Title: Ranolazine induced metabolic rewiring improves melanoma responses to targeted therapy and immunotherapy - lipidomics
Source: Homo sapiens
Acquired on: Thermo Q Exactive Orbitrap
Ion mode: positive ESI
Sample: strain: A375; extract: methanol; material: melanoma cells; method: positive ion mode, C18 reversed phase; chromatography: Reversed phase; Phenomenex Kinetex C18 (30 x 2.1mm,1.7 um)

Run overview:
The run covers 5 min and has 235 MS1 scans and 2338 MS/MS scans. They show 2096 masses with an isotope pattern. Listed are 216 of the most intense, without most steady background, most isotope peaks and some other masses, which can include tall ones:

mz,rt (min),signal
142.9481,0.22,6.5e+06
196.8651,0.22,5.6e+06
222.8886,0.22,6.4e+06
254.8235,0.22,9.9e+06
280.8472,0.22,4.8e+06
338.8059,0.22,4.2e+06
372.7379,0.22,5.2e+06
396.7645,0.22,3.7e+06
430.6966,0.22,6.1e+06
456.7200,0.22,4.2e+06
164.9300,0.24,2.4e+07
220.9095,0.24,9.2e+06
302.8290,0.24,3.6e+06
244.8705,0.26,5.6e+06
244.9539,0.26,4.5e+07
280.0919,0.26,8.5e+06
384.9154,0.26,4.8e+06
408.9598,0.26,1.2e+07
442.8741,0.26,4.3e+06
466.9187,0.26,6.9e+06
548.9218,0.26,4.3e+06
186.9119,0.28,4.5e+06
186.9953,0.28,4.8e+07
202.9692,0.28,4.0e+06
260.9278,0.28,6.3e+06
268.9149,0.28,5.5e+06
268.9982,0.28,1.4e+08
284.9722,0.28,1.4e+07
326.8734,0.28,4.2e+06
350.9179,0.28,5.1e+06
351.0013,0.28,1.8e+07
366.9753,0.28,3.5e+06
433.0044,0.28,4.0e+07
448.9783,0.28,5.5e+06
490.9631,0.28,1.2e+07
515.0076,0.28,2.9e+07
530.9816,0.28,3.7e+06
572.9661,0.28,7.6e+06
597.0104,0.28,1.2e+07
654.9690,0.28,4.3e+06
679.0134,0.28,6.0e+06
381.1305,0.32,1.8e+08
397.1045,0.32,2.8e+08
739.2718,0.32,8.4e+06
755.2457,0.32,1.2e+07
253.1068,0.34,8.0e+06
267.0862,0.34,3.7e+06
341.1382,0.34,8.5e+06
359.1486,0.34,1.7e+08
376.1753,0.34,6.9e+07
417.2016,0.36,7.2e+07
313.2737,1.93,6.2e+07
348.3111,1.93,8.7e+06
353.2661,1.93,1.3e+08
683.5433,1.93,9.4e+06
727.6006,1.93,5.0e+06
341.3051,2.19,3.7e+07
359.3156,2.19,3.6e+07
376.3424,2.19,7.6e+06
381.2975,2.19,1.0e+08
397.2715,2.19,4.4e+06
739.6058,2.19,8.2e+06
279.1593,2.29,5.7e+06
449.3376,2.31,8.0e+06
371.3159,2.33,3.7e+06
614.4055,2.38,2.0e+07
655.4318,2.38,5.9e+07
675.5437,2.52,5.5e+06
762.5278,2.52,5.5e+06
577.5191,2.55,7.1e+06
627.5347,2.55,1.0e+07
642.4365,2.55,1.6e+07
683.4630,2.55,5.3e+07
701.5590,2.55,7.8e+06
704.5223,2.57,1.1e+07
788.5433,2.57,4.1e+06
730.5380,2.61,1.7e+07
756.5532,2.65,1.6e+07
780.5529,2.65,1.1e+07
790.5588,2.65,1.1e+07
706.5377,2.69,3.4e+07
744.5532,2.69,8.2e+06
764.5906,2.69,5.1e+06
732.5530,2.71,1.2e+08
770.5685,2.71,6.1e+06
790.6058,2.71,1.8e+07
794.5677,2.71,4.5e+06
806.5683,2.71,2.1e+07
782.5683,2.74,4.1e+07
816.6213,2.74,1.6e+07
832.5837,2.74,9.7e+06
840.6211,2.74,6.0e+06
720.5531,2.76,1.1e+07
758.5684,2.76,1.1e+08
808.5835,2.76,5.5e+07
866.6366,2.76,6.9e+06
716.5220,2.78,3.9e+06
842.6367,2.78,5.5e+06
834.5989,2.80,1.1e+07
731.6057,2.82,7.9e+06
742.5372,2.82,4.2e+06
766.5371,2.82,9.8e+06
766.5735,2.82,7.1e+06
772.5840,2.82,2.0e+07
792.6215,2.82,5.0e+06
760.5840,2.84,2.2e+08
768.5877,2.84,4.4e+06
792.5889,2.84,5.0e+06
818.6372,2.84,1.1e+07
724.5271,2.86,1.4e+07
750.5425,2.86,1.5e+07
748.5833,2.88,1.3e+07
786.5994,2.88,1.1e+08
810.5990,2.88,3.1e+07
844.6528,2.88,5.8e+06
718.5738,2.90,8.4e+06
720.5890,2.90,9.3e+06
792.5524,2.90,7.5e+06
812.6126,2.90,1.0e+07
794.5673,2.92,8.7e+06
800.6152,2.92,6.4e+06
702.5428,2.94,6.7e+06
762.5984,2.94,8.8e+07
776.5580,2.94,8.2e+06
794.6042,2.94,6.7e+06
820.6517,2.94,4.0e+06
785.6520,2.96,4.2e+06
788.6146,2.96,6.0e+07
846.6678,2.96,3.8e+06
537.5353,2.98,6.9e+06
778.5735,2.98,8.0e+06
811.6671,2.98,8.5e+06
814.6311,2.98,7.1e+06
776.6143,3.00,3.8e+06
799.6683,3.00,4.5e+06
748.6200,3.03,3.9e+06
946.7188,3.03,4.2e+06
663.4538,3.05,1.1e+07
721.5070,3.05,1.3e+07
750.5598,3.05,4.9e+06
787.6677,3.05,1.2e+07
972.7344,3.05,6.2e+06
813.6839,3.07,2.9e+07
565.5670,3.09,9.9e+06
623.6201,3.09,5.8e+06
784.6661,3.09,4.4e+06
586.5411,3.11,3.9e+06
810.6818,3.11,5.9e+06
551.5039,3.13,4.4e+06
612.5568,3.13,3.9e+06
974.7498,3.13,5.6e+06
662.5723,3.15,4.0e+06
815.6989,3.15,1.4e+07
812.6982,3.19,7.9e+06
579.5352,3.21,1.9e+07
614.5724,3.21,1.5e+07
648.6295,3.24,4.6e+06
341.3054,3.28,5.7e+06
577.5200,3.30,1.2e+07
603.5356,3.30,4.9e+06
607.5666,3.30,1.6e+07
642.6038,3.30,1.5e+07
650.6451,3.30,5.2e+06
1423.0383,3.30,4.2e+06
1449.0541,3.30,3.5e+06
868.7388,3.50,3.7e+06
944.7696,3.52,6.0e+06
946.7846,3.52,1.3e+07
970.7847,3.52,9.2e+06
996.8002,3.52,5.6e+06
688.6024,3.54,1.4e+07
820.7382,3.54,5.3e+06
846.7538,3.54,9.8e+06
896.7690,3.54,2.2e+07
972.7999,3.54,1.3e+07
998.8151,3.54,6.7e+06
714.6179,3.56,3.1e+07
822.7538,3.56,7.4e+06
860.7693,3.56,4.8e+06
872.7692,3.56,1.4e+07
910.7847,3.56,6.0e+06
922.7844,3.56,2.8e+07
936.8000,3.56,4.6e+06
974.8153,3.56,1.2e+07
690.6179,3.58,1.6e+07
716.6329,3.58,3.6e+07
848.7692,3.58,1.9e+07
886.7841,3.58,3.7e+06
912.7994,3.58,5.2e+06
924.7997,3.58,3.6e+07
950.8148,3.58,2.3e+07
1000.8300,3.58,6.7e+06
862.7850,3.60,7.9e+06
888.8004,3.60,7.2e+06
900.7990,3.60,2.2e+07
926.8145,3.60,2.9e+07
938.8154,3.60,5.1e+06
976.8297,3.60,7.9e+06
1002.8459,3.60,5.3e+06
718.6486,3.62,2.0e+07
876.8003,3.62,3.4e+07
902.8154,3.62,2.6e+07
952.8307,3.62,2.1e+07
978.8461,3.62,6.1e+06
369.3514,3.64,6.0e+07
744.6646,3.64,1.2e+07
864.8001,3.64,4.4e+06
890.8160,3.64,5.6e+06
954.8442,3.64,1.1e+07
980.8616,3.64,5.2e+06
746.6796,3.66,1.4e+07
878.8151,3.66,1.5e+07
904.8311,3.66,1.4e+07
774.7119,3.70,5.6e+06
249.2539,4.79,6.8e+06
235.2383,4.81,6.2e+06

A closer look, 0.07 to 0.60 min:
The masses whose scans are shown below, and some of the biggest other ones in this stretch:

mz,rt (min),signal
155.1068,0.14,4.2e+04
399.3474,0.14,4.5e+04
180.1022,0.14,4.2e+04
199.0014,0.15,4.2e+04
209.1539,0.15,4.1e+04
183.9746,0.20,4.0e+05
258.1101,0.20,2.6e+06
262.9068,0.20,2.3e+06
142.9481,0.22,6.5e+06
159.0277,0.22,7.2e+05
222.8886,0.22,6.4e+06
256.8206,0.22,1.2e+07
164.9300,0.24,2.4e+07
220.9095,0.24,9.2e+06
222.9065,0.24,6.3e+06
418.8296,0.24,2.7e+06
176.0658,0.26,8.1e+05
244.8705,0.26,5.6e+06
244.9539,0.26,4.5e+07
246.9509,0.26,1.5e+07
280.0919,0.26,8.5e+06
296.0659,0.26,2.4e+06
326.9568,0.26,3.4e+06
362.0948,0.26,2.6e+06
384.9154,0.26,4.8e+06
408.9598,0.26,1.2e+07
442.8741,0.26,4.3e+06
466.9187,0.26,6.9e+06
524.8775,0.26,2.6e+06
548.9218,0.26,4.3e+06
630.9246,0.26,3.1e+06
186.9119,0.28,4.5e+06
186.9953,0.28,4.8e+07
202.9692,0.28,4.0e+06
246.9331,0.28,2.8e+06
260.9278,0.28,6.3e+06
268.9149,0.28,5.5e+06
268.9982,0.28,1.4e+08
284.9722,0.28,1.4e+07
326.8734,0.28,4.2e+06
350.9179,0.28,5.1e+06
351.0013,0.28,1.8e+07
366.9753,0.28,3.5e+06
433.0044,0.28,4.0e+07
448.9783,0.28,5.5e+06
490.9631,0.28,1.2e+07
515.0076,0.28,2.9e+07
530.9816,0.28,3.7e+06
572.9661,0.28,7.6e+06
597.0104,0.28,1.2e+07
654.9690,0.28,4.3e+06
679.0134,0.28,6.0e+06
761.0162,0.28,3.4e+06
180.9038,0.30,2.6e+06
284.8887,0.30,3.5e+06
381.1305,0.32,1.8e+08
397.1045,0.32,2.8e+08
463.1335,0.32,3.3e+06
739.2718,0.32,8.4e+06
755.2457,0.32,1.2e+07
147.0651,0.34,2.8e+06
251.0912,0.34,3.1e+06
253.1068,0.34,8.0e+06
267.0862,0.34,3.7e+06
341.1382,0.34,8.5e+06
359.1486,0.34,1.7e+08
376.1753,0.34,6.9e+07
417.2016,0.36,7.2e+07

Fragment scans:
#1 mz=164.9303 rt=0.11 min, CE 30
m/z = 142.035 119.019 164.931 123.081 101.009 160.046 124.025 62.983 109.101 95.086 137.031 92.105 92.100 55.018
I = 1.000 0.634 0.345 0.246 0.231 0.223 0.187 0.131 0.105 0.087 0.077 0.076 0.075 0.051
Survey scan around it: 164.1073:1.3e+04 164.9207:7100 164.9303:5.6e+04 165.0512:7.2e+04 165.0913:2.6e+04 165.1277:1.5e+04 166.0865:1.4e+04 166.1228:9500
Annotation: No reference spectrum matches. No confident formula. The spectrum may be mixed.

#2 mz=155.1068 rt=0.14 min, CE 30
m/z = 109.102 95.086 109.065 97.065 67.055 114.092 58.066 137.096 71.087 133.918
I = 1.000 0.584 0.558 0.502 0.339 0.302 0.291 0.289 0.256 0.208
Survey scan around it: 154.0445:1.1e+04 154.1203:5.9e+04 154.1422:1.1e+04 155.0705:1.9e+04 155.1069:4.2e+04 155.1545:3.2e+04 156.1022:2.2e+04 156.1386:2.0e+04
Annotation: C9H15O2+; most likely C9H14O2 as [M+H]+. No structure assigned. Estimated probability 0.88. The spectrum may be mixed.
Peaks: 137.096 C9H13O+ (loss of H2O); 109.102 C8H13+ (loss of CH2O2); 109.065 C7H9O+ (loss of C2H6O); 97.065 C6H9O+ (loss of C3H6O); 95.086 C7H11+ (loss of C2H4O2); 71.087 C5H11+ (loss of C4H4O2); 67.055 C5H7+ (loss of C4H8O2)
Ranked candidates for C9H14O2 [M+H]+: 0.24 but-2-enyl 3-methylbut-2-enoate, CC=CCOC(=O)C=C(C)C; 0.05 prop-2-ynyl 3-methylpentanoate, C#CCOC(=O)CC(C)CC; 0.71 none of these

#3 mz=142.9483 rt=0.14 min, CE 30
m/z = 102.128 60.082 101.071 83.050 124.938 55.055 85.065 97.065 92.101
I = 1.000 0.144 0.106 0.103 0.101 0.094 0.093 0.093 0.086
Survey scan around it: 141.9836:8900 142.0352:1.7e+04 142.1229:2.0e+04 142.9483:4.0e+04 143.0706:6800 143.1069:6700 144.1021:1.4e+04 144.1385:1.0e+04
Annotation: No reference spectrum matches. No confident formula. Losses from the precursor: H2O to 124.938.

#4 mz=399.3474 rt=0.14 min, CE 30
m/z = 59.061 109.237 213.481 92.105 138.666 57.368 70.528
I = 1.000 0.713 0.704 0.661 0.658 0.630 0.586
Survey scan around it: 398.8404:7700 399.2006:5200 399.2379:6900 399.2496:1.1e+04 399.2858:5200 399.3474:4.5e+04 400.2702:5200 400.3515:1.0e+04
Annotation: Composition C24H47O4+; not identified further. A better scan would help confirm this. Some main peaks are unassigned, so the spectrum may be mixed. The spectrum may be mixed.

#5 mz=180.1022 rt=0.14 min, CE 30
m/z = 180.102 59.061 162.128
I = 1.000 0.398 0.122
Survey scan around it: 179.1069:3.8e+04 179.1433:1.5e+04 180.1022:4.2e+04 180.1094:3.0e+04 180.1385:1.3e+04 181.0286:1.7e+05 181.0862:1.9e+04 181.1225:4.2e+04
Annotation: Tentative composition C10H14NO2+. A better scan would help confirm this. The spectrum may be mixed.

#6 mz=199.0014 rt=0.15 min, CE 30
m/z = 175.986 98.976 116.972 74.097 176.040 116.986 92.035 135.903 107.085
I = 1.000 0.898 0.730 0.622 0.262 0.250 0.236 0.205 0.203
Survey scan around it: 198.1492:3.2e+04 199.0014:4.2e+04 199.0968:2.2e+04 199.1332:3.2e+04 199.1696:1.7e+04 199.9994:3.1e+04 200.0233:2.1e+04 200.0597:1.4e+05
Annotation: Reads as inorganic or metal-containing ion. Estimated probability 0.80. The spectrum may be mixed.

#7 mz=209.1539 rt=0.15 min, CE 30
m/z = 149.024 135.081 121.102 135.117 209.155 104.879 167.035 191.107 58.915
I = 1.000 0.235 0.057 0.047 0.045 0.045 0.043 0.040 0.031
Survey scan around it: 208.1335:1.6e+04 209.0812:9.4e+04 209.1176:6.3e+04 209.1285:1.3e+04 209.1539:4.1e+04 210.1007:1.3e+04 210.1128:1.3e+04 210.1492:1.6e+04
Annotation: Tentative composition C13H21O2+. This spectrum alone may not be enough to confirm it. Some main peaks are unassigned, so the spectrum may be mixed. The spectrum may be mixed.

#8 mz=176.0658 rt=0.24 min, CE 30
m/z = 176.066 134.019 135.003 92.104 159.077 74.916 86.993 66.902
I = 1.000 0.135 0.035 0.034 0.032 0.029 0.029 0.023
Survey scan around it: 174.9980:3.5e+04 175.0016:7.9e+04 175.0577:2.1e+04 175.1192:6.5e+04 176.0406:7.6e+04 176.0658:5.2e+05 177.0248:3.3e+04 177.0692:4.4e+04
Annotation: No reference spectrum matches. No confident formula. Losses from the precursor: C3H6 to 134.019.

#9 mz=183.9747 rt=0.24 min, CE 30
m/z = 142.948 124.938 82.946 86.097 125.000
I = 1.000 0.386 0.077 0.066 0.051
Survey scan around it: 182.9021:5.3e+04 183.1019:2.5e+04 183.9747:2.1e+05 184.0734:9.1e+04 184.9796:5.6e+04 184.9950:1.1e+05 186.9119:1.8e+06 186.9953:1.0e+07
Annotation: Reads as inorganic or metal-containing ion. Estimated probability 0.80.

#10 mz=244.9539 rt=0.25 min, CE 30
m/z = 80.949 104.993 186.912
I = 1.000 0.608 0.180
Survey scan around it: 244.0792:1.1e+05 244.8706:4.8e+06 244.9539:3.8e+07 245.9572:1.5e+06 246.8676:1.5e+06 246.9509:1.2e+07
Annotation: Reads as inorganic or metal-containing ion. Estimated probability 0.80.

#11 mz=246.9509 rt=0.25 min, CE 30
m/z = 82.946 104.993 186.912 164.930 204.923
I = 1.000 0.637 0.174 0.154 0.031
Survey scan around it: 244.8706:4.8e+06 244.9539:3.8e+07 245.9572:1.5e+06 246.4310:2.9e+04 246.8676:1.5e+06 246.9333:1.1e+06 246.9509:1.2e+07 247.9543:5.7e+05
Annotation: Reads as inorganic or metal-containing ion. Estimated probability 0.80.

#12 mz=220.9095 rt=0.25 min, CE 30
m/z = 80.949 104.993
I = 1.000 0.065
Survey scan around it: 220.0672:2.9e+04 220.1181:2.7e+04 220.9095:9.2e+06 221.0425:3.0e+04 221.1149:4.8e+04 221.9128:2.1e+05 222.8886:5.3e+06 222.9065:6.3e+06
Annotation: Reads as salt cluster ion (C2H3O2Cl2Na4+). Estimated probability 0.97.

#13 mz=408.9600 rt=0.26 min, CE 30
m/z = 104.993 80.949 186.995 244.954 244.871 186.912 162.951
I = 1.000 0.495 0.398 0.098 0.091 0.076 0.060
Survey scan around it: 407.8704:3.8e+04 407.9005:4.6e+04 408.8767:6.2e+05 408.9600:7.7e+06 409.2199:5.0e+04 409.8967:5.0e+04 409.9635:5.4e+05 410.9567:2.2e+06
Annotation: Reads as salt cluster ion (C8H12O8ClNa6+). Estimated probability 0.95.

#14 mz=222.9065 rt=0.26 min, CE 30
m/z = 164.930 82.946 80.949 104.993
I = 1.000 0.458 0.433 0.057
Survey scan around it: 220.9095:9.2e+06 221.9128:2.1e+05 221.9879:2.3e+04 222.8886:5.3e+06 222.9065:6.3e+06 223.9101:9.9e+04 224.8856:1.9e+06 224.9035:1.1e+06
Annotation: Reads as inorganic or metal-containing ion. Estimated probability 0.80.

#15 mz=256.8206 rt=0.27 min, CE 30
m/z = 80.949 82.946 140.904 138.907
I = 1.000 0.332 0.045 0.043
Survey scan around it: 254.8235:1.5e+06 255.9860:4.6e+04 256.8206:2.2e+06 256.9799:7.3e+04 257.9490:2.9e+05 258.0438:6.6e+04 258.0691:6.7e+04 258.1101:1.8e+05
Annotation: Reads as inorganic or metal-containing ion. Estimated probability 0.80.

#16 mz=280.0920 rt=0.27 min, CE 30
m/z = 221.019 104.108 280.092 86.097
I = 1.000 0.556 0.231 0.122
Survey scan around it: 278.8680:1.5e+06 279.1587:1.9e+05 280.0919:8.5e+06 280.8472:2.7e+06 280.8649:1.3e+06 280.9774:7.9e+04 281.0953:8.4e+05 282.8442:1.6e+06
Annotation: Glycero-3-phosphocholine, C[N+](C)(C)CCOP(=O)([O-])OCC(O)CO; C8H20NO6P, [M+Na]+. No standard was run.

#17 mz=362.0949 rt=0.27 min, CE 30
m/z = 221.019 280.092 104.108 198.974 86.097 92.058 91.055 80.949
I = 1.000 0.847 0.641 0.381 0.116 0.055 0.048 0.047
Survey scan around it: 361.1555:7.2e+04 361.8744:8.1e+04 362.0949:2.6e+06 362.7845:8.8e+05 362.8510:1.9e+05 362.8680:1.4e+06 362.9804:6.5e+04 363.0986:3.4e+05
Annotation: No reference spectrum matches. Candidate ion formulas, none certain: C14H17N3NaO7+ 0.12. Low-mass fragments fit 104.108 C5H14NO+, 86.097 C5H12N+. Often a marker: 104.108 (choline); isomers are possible.

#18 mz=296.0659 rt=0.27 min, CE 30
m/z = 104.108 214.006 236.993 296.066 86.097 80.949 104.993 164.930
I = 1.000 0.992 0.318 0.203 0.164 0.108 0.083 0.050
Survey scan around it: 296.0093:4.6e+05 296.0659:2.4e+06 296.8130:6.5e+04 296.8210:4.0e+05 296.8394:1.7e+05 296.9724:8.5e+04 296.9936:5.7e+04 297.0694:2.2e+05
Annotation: Comes out with scan 16, and the two masses fit one molecule, C8H20NO6P, as [M+Na]+ there and [M+K]+ here. So this ion is probably C8H20KNO6P+.

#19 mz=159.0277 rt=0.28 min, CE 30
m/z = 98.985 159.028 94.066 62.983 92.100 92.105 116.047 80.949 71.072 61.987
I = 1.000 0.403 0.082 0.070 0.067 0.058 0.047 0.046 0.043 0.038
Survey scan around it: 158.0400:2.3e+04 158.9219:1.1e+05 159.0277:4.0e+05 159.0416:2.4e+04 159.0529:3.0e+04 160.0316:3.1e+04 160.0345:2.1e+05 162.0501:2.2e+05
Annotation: Tentative composition C5H4N4NaO+.

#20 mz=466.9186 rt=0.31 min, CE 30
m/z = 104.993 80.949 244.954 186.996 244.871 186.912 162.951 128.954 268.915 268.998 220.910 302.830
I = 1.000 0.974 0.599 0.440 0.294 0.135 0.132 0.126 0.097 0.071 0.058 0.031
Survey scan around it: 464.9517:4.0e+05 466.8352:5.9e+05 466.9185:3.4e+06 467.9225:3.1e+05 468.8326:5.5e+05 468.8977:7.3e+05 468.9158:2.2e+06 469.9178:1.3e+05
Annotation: Reads as salt cluster ion (C8H12O8Cl2Na7+). Estimated probability 0.94.

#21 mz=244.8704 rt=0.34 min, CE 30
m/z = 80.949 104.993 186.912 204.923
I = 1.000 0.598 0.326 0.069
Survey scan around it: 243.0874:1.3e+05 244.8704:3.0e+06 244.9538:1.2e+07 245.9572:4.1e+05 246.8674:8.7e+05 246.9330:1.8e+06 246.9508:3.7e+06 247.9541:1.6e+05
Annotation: Reads as inorganic or metal-containing ion. Estimated probability 0.80. The spectrum may be mixed.

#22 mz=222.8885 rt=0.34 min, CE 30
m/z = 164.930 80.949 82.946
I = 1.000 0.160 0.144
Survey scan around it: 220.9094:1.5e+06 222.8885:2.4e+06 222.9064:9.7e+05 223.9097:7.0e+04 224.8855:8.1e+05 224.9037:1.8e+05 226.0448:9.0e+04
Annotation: Reads as inorganic or metal-containing ion. Estimated probability 0.80.

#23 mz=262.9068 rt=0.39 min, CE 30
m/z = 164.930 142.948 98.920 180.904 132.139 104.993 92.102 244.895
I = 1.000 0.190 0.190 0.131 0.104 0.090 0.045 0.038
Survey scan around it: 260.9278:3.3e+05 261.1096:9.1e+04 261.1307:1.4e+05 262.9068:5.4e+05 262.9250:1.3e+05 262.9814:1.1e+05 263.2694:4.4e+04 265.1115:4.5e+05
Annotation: Reads as inorganic or metal-containing ion. Estimated probability 0.80.

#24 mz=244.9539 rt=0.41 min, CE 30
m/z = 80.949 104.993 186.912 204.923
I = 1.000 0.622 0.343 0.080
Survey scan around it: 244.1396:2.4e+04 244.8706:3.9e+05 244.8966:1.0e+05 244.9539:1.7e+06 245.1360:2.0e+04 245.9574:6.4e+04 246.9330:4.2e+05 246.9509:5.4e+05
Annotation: Reads as inorganic or metal-containing ion. Estimated probability 0.80.

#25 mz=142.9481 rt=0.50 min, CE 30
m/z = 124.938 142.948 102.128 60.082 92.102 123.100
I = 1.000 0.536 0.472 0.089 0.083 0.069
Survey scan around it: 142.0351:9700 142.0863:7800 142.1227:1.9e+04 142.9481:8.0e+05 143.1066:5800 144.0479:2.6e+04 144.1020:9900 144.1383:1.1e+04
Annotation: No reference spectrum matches. No confident formula. Losses from the precursor: H2O to 124.938.

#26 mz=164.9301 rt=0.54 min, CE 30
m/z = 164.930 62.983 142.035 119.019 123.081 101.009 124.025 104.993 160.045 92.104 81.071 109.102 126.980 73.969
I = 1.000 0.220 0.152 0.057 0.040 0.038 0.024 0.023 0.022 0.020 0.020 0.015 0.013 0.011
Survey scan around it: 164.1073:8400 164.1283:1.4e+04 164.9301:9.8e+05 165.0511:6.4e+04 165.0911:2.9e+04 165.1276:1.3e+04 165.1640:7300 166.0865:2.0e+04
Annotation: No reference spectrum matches. No confident formula.

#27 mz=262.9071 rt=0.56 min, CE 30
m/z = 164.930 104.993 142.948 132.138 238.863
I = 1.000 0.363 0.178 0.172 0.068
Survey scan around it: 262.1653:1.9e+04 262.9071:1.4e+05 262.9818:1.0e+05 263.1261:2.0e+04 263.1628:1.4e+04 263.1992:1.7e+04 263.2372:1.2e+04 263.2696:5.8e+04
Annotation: Reads as inorganic or metal-containing ion. A better scan would help confirm this. Estimated probability 0.78. The spectrum may be mixed.

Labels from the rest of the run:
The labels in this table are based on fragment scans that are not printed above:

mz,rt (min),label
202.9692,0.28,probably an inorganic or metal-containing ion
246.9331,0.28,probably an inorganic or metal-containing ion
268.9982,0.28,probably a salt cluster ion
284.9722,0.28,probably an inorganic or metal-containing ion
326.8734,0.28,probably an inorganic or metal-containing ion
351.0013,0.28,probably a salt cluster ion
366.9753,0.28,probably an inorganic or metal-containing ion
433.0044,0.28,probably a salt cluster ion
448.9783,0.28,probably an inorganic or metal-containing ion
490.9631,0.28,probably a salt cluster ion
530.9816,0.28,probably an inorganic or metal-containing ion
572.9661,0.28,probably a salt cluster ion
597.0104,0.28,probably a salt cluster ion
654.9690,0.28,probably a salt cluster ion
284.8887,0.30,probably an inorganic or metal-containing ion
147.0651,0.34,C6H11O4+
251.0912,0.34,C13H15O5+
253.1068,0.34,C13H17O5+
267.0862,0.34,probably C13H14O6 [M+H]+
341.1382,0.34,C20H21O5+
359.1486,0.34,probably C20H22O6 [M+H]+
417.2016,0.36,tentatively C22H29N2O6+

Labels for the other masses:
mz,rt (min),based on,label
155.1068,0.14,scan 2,probably C9H14O2 [M+H]+ (the spectrum may be mixed)
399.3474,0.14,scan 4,probably C24H47O4+ (the spectrum may be mixed)
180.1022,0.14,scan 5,tentatively C10H14NO2+ (the spectrum may be mixed)
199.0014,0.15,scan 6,probably an inorganic or metal-containing ion
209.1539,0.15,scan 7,tentatively C13H21O2+ (the spectrum may be mixed)
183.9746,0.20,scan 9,probably an inorganic or metal-containing ion
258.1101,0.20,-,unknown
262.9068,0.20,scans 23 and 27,probably an inorganic or metal-containing ion
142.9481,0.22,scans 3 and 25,unknown
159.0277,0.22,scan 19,tentatively C5H4N4NaO+
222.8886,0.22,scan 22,probably an inorganic or metal-containing ion
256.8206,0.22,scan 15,probably an inorganic or metal-containing ion
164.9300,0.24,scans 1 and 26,unknown
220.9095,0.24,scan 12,probably a salt cluster ion
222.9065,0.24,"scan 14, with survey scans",probably an isotope peak of 220.9095
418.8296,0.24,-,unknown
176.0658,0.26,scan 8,unknown
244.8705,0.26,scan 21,probably an inorganic or metal-containing ion
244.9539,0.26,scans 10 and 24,probably an inorganic or metal-containing ion
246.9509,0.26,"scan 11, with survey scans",probably an isotope peak of 244.9539
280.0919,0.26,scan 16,"likely Glycero-3-phosphocholine, C8H20NO6P [M+Na]+"
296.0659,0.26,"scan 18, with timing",probably [M+K]+ of the molecule that gives 280.0919 (likely Glycero-3-phosphocholine)
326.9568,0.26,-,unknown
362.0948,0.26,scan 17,unknown
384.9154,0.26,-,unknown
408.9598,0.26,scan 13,probably a salt cluster ion
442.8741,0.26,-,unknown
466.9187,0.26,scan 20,probably a salt cluster ion
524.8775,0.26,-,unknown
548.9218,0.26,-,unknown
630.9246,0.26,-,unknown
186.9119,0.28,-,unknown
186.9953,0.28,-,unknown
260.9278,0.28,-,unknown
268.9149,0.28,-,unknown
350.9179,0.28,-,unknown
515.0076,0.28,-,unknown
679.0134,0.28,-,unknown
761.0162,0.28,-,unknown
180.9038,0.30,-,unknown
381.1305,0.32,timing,probably [M+Na]+ of the molecule that gives 359.1486 (C20H22O6)
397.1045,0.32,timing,probably [M+K]+ of the molecule that gives 359.1486 (C20H22O6)
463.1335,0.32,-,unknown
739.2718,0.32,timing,probably [2M+Na]+ of the molecule that gives 359.1486 (C20H22O6)
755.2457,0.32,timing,probably [2M+K]+ of the molecule that gives 359.1486 (C20H22O6)
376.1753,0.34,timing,probably [M+NH4]+ of the molecule that gives 359.1486 (C20H22O6)

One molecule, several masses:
- At 0.26 min, 2 masses probably come from one molecule, likely Glycero-3-phosphocholine (C8H20NO6P): 280.0919 [M+Na]+ and 296.0659 [M+K]+.
- At 0.34 min, 6 masses probably come from one molecule, C20H22O6: 359.1486 [M+H]+, 381.1305 [M+Na]+, 376.1753 [M+NH4]+, 397.1045 [M+K]+, 739.2718 [2M+Na]+ and 755.2457 [2M+K]+.